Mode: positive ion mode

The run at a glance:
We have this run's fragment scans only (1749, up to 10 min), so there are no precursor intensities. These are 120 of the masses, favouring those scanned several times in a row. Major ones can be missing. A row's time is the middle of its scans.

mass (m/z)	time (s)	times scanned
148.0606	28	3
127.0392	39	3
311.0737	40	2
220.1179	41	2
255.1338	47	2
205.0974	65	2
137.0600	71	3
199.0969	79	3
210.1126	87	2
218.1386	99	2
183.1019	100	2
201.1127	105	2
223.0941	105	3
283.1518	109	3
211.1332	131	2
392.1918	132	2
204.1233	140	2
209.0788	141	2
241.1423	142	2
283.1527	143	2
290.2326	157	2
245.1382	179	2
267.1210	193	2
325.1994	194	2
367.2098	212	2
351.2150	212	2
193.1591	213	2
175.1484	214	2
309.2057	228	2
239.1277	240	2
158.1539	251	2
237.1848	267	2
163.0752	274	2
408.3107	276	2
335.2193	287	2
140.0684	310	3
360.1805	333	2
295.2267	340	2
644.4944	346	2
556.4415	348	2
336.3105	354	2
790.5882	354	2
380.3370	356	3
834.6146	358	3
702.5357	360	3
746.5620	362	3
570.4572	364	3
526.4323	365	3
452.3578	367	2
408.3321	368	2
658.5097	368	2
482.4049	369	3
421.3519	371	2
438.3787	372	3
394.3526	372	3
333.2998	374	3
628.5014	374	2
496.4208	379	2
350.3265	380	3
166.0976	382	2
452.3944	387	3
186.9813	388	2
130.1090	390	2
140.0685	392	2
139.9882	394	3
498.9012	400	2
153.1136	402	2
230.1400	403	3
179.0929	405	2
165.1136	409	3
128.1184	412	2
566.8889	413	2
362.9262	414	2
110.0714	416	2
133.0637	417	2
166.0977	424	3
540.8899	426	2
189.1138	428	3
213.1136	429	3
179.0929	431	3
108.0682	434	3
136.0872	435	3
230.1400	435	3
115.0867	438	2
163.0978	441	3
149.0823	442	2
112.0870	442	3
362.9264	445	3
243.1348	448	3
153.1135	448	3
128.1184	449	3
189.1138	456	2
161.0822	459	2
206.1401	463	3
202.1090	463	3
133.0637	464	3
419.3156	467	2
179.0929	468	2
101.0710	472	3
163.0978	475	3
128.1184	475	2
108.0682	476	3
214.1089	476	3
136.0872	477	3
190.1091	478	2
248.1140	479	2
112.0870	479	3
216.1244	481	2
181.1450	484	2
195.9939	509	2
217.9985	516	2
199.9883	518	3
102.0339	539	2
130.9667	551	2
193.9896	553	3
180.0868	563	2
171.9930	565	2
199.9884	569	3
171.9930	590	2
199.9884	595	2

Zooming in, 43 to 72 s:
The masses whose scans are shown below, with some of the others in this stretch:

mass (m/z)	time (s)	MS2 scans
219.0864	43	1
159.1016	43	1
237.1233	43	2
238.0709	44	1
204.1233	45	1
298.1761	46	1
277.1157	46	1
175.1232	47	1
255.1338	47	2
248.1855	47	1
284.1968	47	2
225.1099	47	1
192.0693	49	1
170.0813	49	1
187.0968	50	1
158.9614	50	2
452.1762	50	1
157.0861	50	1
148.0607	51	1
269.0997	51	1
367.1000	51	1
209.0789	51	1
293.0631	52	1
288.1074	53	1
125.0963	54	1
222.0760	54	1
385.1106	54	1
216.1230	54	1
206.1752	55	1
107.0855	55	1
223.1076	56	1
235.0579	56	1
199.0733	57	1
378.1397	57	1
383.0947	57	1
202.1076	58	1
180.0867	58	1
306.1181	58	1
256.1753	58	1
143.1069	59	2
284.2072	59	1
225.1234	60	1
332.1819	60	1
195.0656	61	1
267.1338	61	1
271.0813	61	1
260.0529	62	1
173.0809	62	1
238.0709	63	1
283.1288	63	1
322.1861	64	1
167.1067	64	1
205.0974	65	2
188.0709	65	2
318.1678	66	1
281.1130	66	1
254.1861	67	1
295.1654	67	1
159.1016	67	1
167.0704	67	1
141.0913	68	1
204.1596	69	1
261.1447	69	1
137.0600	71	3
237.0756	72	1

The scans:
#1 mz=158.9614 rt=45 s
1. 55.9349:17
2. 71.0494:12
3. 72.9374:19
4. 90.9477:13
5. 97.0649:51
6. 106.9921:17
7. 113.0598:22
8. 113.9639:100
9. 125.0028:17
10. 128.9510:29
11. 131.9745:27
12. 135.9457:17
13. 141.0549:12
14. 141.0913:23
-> Reads as salt cluster ion. Estimated probability 0.80.

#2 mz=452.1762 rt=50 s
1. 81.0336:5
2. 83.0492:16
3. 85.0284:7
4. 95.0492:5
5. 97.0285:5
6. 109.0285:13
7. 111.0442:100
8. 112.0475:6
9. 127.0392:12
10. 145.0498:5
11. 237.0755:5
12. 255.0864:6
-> C18H30NO12+; most likely C18H26O12 as [M+NH4]+. No structure assigned. Estimated probability 0.97.
Peaks:
- 255.0864 C12H15O6+ (loss of C6H15NO6)
- 237.0755 C12H13O5+
- 145.0498 C6H9O4+
- 127.0392 C6H7O3+
- 111.0442 C6H7O2+
- 109.0285 C6H5O2+
- 97.0285 C5H5O2+
- 95.0492 C6H7O+
- 85.0284 C4H5O2+
- 83.0492 C5H7O+
- 81.0336 C5H5O+

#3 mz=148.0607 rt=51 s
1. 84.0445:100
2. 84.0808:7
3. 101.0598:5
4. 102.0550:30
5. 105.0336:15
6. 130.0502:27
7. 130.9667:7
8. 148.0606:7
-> [M+H]+ of C5H9NO4. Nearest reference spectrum glutamic acid, NC(CCC(=O)O)C(=O)O; the fit is partial, so an isomer is as likely. Compound class: Organic acids and derivatives > Carboxylic acids and derivatives.
Peaks:
- 148.0606 C5H10NO4+ precursor
- 130.0502 C5H8NO3+ (loss of H2O)
- 102.0550 C4H8NO2+ (loss of CH2O2)
- 84.0445 C4H6NO+ (loss of CH2O2 + H2O)

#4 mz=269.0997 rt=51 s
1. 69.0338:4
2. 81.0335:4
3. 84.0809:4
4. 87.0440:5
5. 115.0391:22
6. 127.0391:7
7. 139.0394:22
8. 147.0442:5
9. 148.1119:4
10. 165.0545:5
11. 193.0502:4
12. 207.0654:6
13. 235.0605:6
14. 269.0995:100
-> Small ions: 148.1119 C10H14N+, 127.0391 C6H7O3+, 115.0391 C5H7O3+, 87.0440 C4H7O2+, 84.0809 C5H10N+, 81.0335 C5H5O+, 69.0338 C4H5O+. Often a marker: 84.0809 (lysine or pipecolate immonium); isomers are possible.

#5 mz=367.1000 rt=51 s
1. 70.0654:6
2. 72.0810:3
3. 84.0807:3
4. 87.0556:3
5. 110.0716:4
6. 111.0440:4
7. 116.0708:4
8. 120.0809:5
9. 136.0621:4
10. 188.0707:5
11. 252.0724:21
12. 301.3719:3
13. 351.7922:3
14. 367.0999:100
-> Small ions: 136.0621 C5H6N5+, 120.0809 C8H10N+, 116.0708 C5H10NO2+, 111.0440 C6H7O2+, 110.0716 C5H8N3+, 87.0556 C3H7N2O+, 84.0807 C5H10N+, 72.0810 C4H10N+, 70.0654 C4H8N+. Often a marker: 136.0621 (protonated adenine), 120.0809 (phenylalanine immonium), 110.0716 (histidine immonium); isomers are possible.

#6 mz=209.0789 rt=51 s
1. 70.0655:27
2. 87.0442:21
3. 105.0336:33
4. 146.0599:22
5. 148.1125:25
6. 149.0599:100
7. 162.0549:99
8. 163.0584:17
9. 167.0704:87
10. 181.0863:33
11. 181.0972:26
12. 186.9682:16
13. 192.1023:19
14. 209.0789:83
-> Small ions: 167.0704 C9H11O3+, 87.0442 C4H7O2+, 70.0655 C4H8N+. Often a marker: 70.0655 (proline immonium); isomers are possible.

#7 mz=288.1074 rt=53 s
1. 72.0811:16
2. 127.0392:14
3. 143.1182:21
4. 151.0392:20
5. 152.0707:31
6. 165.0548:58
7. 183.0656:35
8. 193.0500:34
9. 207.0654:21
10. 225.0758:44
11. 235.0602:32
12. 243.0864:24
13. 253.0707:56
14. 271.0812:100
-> The ion is C12H18NO7+. Estimated probability 0.99.
Peaks:
- 271.0812 C12H15O7+ (loss of NH3)
- 253.0707 C12H13O6+ (loss of H2O + NH3)
- 243.0864 C11H15O6+ (loss of CH3NO)
- 235.0602 C12H11O5+ (loss of 2 H2O + NH3)
- 225.0758 C11H13O5+ (loss of CH5NO2)
- 207.0654 C11H11O4+
- 193.0500 C10H9O4+
- 183.0656 C9H11O4+ (loss of C3H7NO3)
- 165.0548 C9H9O3+ (loss of C3H9NO4)
- 152.0707 C8H10NO2+ (loss of C4H8O5)
- 151.0392 C8H7O3+ (loss of C4H11NO4)
- 127.0392 C6H7O3+ (loss of C6H11NO4)

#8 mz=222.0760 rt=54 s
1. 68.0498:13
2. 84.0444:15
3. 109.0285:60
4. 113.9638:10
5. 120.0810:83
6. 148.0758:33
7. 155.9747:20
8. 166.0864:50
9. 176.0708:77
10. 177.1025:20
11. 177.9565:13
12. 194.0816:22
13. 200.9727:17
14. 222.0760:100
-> The ion is C11H12NO4+. Estimated probability 0.99.
Peaks:
- 222.0760 C11H12NO4+ precursor
- 194.0816 C10H12NO3+ (loss of CO)
- 176.0708 C10H10NO2+ (loss of CH2O2)
- 166.0864 C9H12NO2+ (loss of C2O2)
- 148.0758 C9H10NO+ (loss of C2H2O3)
- 120.0810 C8H10N+ (loss of C3H2O4)
- 109.0285 C6H5O2+ (loss of C5H7NO2)
- 84.0444 C4H6NO+ (loss of C7H6O3)
- 68.0498 C4H6N+ (loss of C7H6O4)

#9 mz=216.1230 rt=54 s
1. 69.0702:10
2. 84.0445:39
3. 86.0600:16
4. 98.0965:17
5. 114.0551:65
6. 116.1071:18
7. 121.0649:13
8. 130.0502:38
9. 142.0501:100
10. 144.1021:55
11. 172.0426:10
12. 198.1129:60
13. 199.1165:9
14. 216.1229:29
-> C10H18NO4+; most likely C10H17NO4 as [M+H]+. No structure assigned. Estimated probability 0.93.
Peaks:
- 216.1229 C10H18NO4+ precursor
- 198.1129 C10H16NO3+ (loss of H2O)
- 144.1021 C7H14NO2+ (loss of C3H4O2)
- 142.0501 C6H8NO3+ (loss of C4H10O)
- 130.0502 C5H8NO3+ (loss of C5H10O)
- 121.0649 C8H9O+
- 116.1071 C6H14NO+ (loss of C4H4O3)
- 114.0551 C5H8NO2+ (loss of C5H10O2)
- 98.0965 C6H12N+ (loss of C4H6O4)
- 86.0600 C4H8NO+ (loss of C6H10O3)
- 84.0445 C4H6NO+ (loss of C6H12O3)
- 69.0702 C5H9+ (loss of C5H9NO4)

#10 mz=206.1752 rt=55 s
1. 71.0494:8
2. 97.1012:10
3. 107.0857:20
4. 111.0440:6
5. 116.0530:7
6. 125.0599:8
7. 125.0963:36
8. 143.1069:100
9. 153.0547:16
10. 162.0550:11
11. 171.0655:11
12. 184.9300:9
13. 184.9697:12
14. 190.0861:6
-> C10H24NO3+; most likely C10H20O3 as [M+NH4]+. No structure assigned. Estimated probability 0.95.
Peaks:
- 143.1069 C8H15O2+
- 125.0963 C8H13O+
- 107.0857 C8H11+
- 97.1012 C7H13+
- 71.0494 C4H7O+

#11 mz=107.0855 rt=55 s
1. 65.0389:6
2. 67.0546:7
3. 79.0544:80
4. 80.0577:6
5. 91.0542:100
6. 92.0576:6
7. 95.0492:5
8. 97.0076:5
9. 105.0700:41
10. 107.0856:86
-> The ion is C8H11+. Estimated probability 1.00.
Peaks:
- 107.0856 C8H11+ precursor
- 91.0542 C7H7+ (loss of CH4)
- 79.0544 C6H7+ (loss of C2H4)
- 67.0546 C5H7+ (loss of C3H4)
- 65.0389 C5H5+ (loss of C3H6)

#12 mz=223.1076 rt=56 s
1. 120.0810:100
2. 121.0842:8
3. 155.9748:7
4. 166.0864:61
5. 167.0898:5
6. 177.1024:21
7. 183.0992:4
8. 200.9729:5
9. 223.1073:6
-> C11H14N2O3, seen as [M+H]+. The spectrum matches Glycyl-L-phenylalanine, NCC(=O)NC(Cc1ccccc1)C(=O)O (MSI level 2). Compound class: Organic acids and derivatives / Carboxylic acids and derivatives.
Peaks:
- 223.1073 C11H15N2O3+ precursor
- 177.1024 C10H13N2O+ (loss of CH2O2)
- 166.0864 C9H12NO2+ (piece *NC(Cc1ccccc1)C(=O)O)
- 120.0810 C8H10N+ phenylalanine immonium

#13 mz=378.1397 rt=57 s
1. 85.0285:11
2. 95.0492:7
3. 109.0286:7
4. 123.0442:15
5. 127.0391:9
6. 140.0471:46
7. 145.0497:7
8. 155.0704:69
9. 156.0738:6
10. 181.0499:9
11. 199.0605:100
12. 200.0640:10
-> [M+NH4]+ of C15H20O10: Glucosyringic acid, COc1cc(C(=O)O)cc(OC)c1OC1OC(CO)C(O)C(O)C1O, or an isomer much like it. Estimated probability 0.93. Likely class: Tannins.
Ranked candidates for C15H20O10 [M+NH4]+:
- Glucosyringic acid, COc1cc(C(=O)O)cc(OC)c1OC1OC(CO)C(O)C(O)C1O 0.40
- Benzoic acid + 1O, 2MeO, O-Hex, COc1cc(C(=O)OC2OC(CO)C(O)C(O)C2O)cc(OC)c1O 0.12
- not listed 0.48
Peaks:
- 199.0605 C9H11O5+ (loss of C6H13NO5)
- 181.0499 C9H9O4+ (loss of C6H15NO6)
- 155.0704 C8H11O3+
- 145.0497 C6H9O4+
- 140.0471 C7H8O3+•
- 127.0391 C6H7O3+
- 123.0442 C7H7O2+
- 109.0286 C6H5O2+
- 95.0492 C6H7O+
- 85.0285 C4H5O2+

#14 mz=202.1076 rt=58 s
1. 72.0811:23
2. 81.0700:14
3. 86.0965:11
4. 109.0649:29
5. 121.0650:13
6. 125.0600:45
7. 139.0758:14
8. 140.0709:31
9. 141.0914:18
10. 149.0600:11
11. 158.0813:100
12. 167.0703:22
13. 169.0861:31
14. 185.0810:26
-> Best ion formula, uncertain: C9H16NO4+. Estimated probability 0.63.
Peaks:
- 185.0810 C9H13O4+ (loss of NH3)
- 167.0703 C9H11O3+ (loss of H2O + NH3)
- 158.0813 C7H12NO3+ (loss of C2H4O)
- 149.0600 C9H9O2+ (loss of 2 H2O + NH3)
- 141.0914 C8H13O2+ (loss of CH3NO2)
- 140.0709 C7H10NO2+ (loss of C2H6O2)
- 139.0758 C8H11O2+ (loss of CH5NO2)
- 125.0600 C7H9O2+ (loss of C2H7NO2)
- 121.0650 C8H9O+
- 109.0649 C7H9O+ (loss of C2H7NO3)
- 86.0965 C5H12N+ (loss of C4H4O4)
- 81.0700 C6H9+ (loss of C3H7NO4)
- 72.0811 C4H10N+ (loss of C5H6O4)

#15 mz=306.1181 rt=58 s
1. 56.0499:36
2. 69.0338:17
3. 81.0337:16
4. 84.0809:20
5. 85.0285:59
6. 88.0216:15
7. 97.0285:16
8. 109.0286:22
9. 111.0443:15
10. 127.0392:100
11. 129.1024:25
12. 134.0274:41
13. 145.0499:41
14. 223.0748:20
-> The ion is C12H20NO8+. This ion alone may not settle the call. Estimated probability 0.91.
Peaks:
- 145.0499 C6H9O4+ (loss of C6H11NO4)
- 127.0392 C6H7O3+ (loss of C6H13NO5)
- 111.0443 C6H7O2+ (loss of C6H13NO6)
- 109.0286 C6H5O2+ (loss of C6H15NO6)
- 97.0285 C5H5O2+
- 85.0285 C4H5O2+
- 84.0809 C5H10N+
- 81.0337 C5H5O+
- 69.0338 C4H5O+
- 56.0499 C3H6N+

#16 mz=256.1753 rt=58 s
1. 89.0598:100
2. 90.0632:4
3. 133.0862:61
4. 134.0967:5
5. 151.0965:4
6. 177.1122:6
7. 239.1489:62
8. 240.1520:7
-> [M+NH4]+ of C10H22O6: pentaethylene glycol, OCCOCCOCCOCCOCCO. Estimated probability 0.90. Likely class: Organooxygen compounds.
Ranked candidates for C10H22O6 [M+NH4]+:
- pentaethylene glycol, OCCOCCOCCOCCOCCO 0.90
- not listed 0.10
Peaks:
- 239.1489 C10H23O6+ (loss of NH3)
- 177.1122 C8H17O4+ (piece *CCOCCOCCOCCO)
- 151.0965 C6H15O4+ (piece *OCCOCCOCCO)
- 133.0862 C6H13O3+ (piece *CCOCCOCCO)
- 89.0598 C4H9O2+ (piece *CCOCCO)

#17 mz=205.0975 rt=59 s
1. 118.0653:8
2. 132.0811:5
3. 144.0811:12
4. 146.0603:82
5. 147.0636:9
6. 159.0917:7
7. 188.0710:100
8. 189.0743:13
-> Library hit: Tryptophan; C11H12N2O2; [M+H]+; OC(=O)C(N)Cc1c[nH]c2ccccc12. The isomer O=C(O)CNCc1c[nH]c2ccccc12 fits about as well. (Indoles and derivatives).
Peaks:
- 188.0710 C11H10NO2+ (loss of NH3)
- 159.0917 C10H11N2+ (loss of CH2O2)
- 146.0603 C9H8NO+ (loss of C2H5NO)
- 144.0811 C10H10N+ (loss of CH3NO2)
- 132.0811 C9H10N+ (loss of C2H3NO2)
- 118.0653 C8H8N+ (loss of C3H5NO2)

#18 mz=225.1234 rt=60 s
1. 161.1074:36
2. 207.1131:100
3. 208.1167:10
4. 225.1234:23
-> C11H17N2O3+; most likely C11H16N2O3 as [M+H]+. No structure assigned. Estimated probability 0.90.
Peaks:
- 225.1234 C11H17N2O3+ precursor
- 207.1131 C11H15N2O2+ (loss of H2O)
- 161.1074 C10H13N2+ (loss of CH2O2 + H2O)

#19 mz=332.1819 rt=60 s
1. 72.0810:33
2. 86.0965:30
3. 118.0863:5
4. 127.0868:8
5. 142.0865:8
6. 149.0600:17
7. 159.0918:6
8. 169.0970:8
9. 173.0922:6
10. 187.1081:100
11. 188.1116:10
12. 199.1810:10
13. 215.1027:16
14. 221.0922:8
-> Tentatively Asp-Val-Val, CC(C)C(NC(=O)C(NC(=O)C(N)CC(=O)O)C(C)C)C(=O)O or a related isomer (C14H25N3O6, [M+H]+). Estimated probability 0.61. Likely class: Polypeptides.
Peaks:
- 221.0922 C11H13N2O3+
- 215.1027 C9H15N2O4+ (loss of C5H11NO2)
- 199.1810 C11H23N2O+ (loss of C3H3NO5)
- 187.1081 C8H15N2O3+ (loss of C6H11NO3)
- 173.0922 C7H13N2O3+ (loss of C7H13NO3)
- 169.0970 C8H13N2O2+ (loss of C6H13NO4)
- 159.0918 C10H11N2+
- 149.0600 C9H9O2+
- 142.0865 C7H12NO2+ (loss of C7H14N2O4)
- 127.0868 C6H11N2O+
- 118.0863 C5H12NO2+
- 86.0965 C5H12N+
- 72.0810 C4H10N+

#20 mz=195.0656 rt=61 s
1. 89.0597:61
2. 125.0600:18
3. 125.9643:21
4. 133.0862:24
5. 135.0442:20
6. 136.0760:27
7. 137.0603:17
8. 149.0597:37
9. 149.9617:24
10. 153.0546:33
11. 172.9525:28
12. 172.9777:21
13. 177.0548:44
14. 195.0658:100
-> C10H11O4+; most likely C10H10O4 as [M+H]+. No structure assigned.

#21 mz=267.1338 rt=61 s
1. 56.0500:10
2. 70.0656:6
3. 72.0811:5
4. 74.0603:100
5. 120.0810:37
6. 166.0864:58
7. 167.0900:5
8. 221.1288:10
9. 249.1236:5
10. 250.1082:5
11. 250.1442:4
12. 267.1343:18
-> Level 2: H-Thr-Phe-OH | C13H18N2O4 | [M+H]+ | CC(O)C(N)C(=O)NC(Cc1ccccc1)C(=O)O. (Organic acids and derivatives / Carboxylic acids and derivatives).
Peaks:
- 267.1343 C13H19N2O4+ precursor
- 249.1236 C13H17N2O3+ (loss of H2O)
- 221.1288 C12H17N2O2+ (loss of CH2O2)
- 166.0864 C9H12NO2+ (piece *NC(Cc1ccccc1)C(=O)O)
- 120.0810 C8H10N+ phenylalanine immonium
- 74.0603 C3H8NO+ (loss of C10H11NO3)
- 72.0811 C4H10N+ (loss of C9H9NO4)
- 70.0656 C4H8N+ (loss of C9H11NO4)
- 56.0500 C3H6N+

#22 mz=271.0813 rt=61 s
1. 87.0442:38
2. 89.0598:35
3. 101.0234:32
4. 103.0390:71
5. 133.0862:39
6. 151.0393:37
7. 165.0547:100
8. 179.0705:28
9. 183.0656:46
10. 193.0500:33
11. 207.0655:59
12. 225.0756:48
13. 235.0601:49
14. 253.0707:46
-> Level 4: C12H14O7 | [M+H]+.
Peaks:
- 253.0707 C12H13O6+ (loss of H2O)
- 235.0601 C12H11O5+ (loss of 2 H2O)
- 225.0756 C11H13O5+ (loss of CH2O2)
- 207.0655 C11H11O4+ (loss of CH2O2 + H2O)
- 193.0500 C10H9O4+ (loss of C2H6O3)
- 183.0656 C9H11O4+ (loss of C3H4O3)
- 179.0705 C10H11O3+ (loss of C2H4O4)
- 165.0547 C9H9O3+ (loss of C3H6O4)
- 151.0393 C8H7O3+ (loss of C4H8O4)
- 103.0390 C4H7O3+ (loss of C8H8O4)
- 101.0234 C4H5O3+ (loss of C8H10O4)
- 89.0598 C4H9O2+ (loss of C8H6O5)
- 87.0442 C4H7O2+ (loss of C8H8O5)

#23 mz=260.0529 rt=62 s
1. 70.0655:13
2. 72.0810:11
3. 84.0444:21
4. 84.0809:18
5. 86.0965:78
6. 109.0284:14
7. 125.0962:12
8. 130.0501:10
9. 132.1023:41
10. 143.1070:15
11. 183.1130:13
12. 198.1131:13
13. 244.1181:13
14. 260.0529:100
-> The ion is C11H11NNaO5+. This ion alone may not settle the call.

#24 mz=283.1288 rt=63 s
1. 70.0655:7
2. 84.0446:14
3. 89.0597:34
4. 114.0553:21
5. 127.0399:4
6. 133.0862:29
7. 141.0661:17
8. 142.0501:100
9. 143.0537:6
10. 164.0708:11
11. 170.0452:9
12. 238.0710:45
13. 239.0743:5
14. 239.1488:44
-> The ion is C13H19N2O5+. Estimated probability 0.93.
Peaks:
- 238.0710 C11H12NO5+ (loss of C2H7N)
- 170.0452 C7H8NO4+ (loss of C6H11NO)
- 164.0708 C9H10NO2+ (loss of C4H9NO3)
- 142.0501 C6H8NO3+ (loss of C7H11NO2)
- 141.0661 C6H9N2O2+ (loss of C7H10O3)
- 133.0862 C6H13O3+ (loss of C7H6N2O2)
- 127.0399 C6H7O3+ (loss of C7H12N2O2)
- 114.0553 C5H8NO2+ (loss of C8H11NO3)
- 89.0597 C4H9O2+ (loss of C9H10N2O3)
- 84.0446 C4H6NO+ (loss of C9H13NO4)
- 70.0655 C4H8N+

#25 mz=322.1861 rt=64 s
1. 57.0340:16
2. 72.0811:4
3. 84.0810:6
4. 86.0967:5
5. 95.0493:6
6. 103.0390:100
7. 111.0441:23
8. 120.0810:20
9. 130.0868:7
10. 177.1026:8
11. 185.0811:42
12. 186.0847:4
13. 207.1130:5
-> Best ion formula, uncertain: C14H28NO7+. This ion alone may not settle the call. Estimated probability 0.67.
Peaks:
- 130.0868 C6H12NO2+ (loss of C8H16O5)
- 120.0810 C8H10N+
- 111.0441 C6H7O2+
- 103.0390 C4H7O3+
- 95.0493 C6H7O+
- 86.0967 C5H12N+
- 84.0810 C5H10N+
- 72.0811 C4H10N+
- 57.0340 C3H5O+

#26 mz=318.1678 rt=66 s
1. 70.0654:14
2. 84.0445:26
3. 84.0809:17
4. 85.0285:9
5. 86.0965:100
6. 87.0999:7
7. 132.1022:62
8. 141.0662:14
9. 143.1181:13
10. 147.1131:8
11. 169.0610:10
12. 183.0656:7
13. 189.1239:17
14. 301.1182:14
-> Small ions: 169.0610 C7H9N2O3+, 147.1131 C6H15N2O2+, 143.1181 C7H15N2O+, 141.0662 C6H9N2O2+, 132.1022 C6H14NO2+, 86.0965 C5H12N+, 85.0285 C4H5O2+, 84.0809 C5H10N+, 84.0445 C4H6NO+, 70.0654 C4H8N+. Often a marker: 86.0965 (leucine or isoleucine immonium), 84.0809 (lysine or pipecolate immonium), 84.0445 (glutamate or glutamine fragment); isomers are possible.

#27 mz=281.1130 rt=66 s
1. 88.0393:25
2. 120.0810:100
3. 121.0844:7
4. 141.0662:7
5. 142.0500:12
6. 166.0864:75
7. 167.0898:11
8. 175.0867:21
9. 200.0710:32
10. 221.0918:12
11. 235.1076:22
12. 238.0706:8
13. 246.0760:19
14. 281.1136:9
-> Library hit: Asp-Phe; C13H16N2O5; [M+H]+; C(Cc1ccccc1)(NC(=O)C(N)CC(=O)O)C(=O)O. Class: Carboxylic acids and derivatives.
Peaks:
- 281.1136 C13H17N2O5+ precursor
- 246.0760 C13H12NO4+ (loss of H2O + NH3)
- 235.1076 C12H15N2O3+ (loss of CH2O2)
- 221.0918 C11H13N2O3+ (piece *C(N)C(=O)NC(Cc1ccccc1)C(=O)O)
- 200.0710 C12H10NO2+
- 175.0867 C10H11N2O+ (loss of C3H6O4)
- 166.0864 C9H12NO2+ (piece *NC(Cc1ccccc1)C(=O)O)
- 120.0810 C8H10N+ phenylalanine immonium
- 88.0393 C3H6NO2+ (loss of C10H11NO3)

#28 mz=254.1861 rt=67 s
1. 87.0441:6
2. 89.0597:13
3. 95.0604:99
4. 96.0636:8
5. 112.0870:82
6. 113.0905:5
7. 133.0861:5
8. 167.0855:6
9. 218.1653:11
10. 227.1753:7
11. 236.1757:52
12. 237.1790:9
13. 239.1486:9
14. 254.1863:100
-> C13H24N3O2+; most likely C13H23N3O2 as [M+H]+. No structure assigned. Estimated probability 0.96. Likely class: Fatty Acyls.
Peaks:
- 254.1863 C13H24N3O2+ precursor
- 236.1757 C13H22N3O+ (loss of H2O)
- 227.1753 C12H23N2O2+ (loss of HCN)
- 218.1653 C13H20N3+ (loss of 2 H2O)
- 112.0870 C5H10N3+ (loss of C8H14O2)
- 95.0604 C5H7N2+ (loss of C8H17NO2)
- 87.0441 C4H7O2+ (loss of C9H17N3)

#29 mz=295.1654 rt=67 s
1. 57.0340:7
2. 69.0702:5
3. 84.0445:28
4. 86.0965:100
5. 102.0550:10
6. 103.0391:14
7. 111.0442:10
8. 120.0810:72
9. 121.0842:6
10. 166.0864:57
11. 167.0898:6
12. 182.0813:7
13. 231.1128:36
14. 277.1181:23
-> C15H23N2O4+; most likely C15H22N2O4 as [M+H]+. No structure assigned. Estimated probability 0.95. Likely class: Carboxylic acids and derivatives.
Peaks:
- 231.1128 C13H15N2O2+
- 182.0813 C9H12NO3+ (loss of C6H11NO)
- 166.0864 C9H12NO2+ (loss of C6H11NO2)
- 120.0810 C8H10N+ (loss of C7H13NO4)
- 111.0442 C6H7O2+ (loss of C9H16N2O2)
- 103.0391 C4H7O3+ (loss of C11H16N2O)
- 102.0550 C4H8NO2+ (loss of C11H15NO2)
- 86.0965 C5H12N+
- 84.0445 C4H6NO+
- 69.0702 C5H9+
- 57.0340 C3H5O+

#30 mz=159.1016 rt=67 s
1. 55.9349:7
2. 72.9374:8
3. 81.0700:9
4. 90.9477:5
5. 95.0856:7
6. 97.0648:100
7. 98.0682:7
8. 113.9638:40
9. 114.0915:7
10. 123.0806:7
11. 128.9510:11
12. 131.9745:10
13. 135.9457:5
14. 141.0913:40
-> C8H15O3+; most likely C8H14O3 as [M+H]+. No structure assigned. Estimated probability 0.96.
Peaks:
- 141.0913 C8H13O2+ (loss of H2O)
- 123.0806 C8H11O+ (loss of 2 H2O)
- 97.0648 C6H9O+ (loss of C2H6O2)
- 95.0856 C7H11+ (loss of CH2O2 + H2O)
- 81.0700 C6H9+ (loss of C2H6O3)

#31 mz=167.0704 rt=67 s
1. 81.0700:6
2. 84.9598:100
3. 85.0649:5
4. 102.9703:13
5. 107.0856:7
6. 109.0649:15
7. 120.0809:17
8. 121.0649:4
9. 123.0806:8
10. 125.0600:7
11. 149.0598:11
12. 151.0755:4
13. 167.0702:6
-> Neutral losses: H2O to 149.0598. Small ions: 125.0600 C7H9O2+, 123.0806 C8H11O+, 109.0649 C7H9O+, 107.0856 C8H11+, 81.0700 C6H9+.

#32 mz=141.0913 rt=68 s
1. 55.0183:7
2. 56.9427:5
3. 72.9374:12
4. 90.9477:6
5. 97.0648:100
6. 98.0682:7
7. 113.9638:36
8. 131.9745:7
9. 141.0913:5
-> Elutes with scan 30, and the two masses fit one molecule, C8H14O3, as [M+H]+ there and [M+H-H2O]+ here. So this ion is probably C8H13O2+.
Ranked candidates for C8H12O2 [M+H]+:
- ethenyl hex-2-enoate, C=COC(=O)C=CCCC 0.23
- 6-ethenoxyhex-1-en-3-one, C=COCCCC(=O)C=C 0.07
- CCCC=CC(=O)CC=O (in silico) 0.05
- 5-oxooct-6-enal, CC=CC(=O)CCCC=O 0.04
- ethenyl 4-methylpent-2-enoate, C=COC(=O)C=CC(C)C 0.04
- not listed 0.57
Peaks:
- 141.0913 C8H13O2+ precursor
- 97.0648 C6H9O+ (loss of C2H4O)
- 55.0183 C3H3O+ (loss of C5H10O)

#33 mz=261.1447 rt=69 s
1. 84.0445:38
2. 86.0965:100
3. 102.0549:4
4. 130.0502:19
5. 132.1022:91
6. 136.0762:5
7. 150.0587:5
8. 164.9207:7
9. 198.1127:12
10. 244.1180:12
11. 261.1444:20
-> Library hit: gamma-Glutamylleucine; C11H20N2O5; [M+H]+; CC(C)CC(NC(=O)CCC(N)C(=O)O)C(=O)O. Isomers are not excluded. Class: Organic acids and derivatives / Carboxylic acids and derivatives.
Peaks:
- 261.1444 C11H21N2O5+ precursor
- 244.1180 C11H18NO5+ (loss of NH3)
- 198.1127 C10H16NO3+ (loss of CH5NO2)
- 132.1022 C6H14NO2+ (loss of C5H7NO3)
- 130.0502 C5H8NO3+ (loss of C6H13NO2)
- 102.0549 C4H8NO2+ (loss of C7H13NO3)
- 86.0965 C5H12N+ (loss of C6H9NO5)
- 84.0445 C4H6NO+ (loss of C7H15NO4)

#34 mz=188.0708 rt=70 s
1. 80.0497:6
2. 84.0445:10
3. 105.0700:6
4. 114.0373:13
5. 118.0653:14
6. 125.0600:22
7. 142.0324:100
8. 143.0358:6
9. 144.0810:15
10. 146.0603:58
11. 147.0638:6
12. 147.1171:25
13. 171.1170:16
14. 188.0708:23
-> Elutes with scan 17, and together they fit one molecule, C11H12N2O2, as [M+H]+ there and [M+H-NH3]+ here. The ion is then C11H10NO2+.

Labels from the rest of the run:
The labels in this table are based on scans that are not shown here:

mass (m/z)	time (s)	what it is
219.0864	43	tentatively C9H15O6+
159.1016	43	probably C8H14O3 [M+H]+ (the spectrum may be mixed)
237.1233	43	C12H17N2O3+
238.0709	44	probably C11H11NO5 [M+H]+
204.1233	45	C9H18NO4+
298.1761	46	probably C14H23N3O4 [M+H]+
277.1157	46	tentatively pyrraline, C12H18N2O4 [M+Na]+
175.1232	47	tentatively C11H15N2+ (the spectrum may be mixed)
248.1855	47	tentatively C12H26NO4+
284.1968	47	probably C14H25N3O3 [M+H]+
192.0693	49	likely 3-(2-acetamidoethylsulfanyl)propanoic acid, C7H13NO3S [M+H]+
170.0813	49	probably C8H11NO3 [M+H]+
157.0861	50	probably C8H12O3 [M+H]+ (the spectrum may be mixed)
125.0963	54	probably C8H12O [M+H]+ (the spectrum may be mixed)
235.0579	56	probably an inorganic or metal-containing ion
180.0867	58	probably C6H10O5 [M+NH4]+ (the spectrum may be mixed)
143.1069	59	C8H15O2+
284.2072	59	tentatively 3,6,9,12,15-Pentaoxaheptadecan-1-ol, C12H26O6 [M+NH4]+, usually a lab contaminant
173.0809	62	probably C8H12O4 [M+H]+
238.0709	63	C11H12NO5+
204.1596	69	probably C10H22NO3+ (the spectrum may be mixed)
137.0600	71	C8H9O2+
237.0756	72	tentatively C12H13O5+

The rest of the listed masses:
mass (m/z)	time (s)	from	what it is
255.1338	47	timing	probably [M+H]+ of the molecule that gives 277.1157 (tentatively pyrraline)
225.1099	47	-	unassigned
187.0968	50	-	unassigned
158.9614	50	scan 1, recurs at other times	probably a salt cluster ion (perhaps background, or a peak's tail)
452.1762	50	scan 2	probably C18H26O12 [M+NH4]+
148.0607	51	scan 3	tentatively glutamic acid or an isomer, C5H9NO4 [M+H]+
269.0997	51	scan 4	unassigned
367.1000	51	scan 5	unassigned
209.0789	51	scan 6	unassigned
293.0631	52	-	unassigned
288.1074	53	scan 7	C12H18NO7+
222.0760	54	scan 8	C11H12NO4+
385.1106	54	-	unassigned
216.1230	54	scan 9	probably C10H17NO4 [M+H]+
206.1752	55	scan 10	probably C10H20O3 [M+NH4]+
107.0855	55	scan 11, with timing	probably [M+H-H2O]+ of the molecule that gives 125.0963 (C8H12O)
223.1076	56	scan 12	putatively Glycyl-L-phenylalanine, C11H14N2O3 [M+H]+
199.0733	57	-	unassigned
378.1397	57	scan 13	Glucosyringic acid or an isomer, C15H20O10 [M+NH4]+
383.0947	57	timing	probably [M+Na]+ of the molecule that gives 378.1397 (Glucosyringic acid or an isomer)
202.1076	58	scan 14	tentatively C9H16NO4+
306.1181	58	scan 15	probably C12H20NO8+
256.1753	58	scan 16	pentaethylene glycol, C10H22O6 [M+NH4]+, usually a lab contaminant
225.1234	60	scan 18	probably C11H16N2O3 [M+H]+
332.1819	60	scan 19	tentatively Asp-Val-Val or an isomer, C14H25N3O6 [M+H]+
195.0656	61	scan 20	probably C10H10O4 [M+H]+
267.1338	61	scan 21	putatively H-Thr-Phe-OH, C13H18N2O4 [M+H]+
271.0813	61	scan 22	probably C12H14O7 [M+H]+
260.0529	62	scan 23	probably C11H11NNaO5+
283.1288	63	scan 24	C13H19N2O5+
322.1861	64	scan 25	tentatively C14H28NO7+
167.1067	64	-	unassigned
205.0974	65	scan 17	putatively Tryptophan or an isomer, C11H12N2O2 [M+H]+
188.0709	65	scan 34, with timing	probably [M+H-NH3]+ of the molecule that gives 205.0974 (putatively Tryptophan or an isomer)
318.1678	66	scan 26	unassigned
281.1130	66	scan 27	putatively Asp-Phe, C13H16N2O5 [M+H]+
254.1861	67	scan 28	probably C13H23N3O2 [M+H]+
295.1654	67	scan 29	probably C15H22N2O4 [M+H]+
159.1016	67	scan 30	probably C8H14O3 [M+H]+
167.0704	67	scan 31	unassigned
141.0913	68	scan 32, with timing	probably [M+H-H2O]+ of the molecule that gives 159.1016 (C8H14O3)
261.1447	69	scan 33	putatively gamma-Glutamylleucine or an isomer, C11H20N2O5 [M+H]+

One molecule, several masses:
- At 46 s, 2 masses probably come from one molecule, tentatively pyrraline (C12H18N2O4): 277.1157 [M+Na]+ and 255.1338 [M+H]+.
- At 54 s, 2 masses probably come from one molecule, C8H12O: 125.0963 [M+H]+ and 107.0855 [M+H-H2O]+.
- At 57 s, 2 masses probably come from one molecule, Glucosyringic acid or an isomer (C15H20O10): 378.1397 [M+NH4]+ and 383.0947 [M+Na]+.
- At 65 s, 2 masses probably come from one molecule, putatively Tryptophan or an isomer (C11H12N2O2): 205.0974 [M+H]+ and 188.0709 [M+H-NH3]+.
- At 67 s, 2 masses probably come from one molecule, C8H14O3: 159.1016 [M+H]+ and 141.0913 [M+H-H2O]+.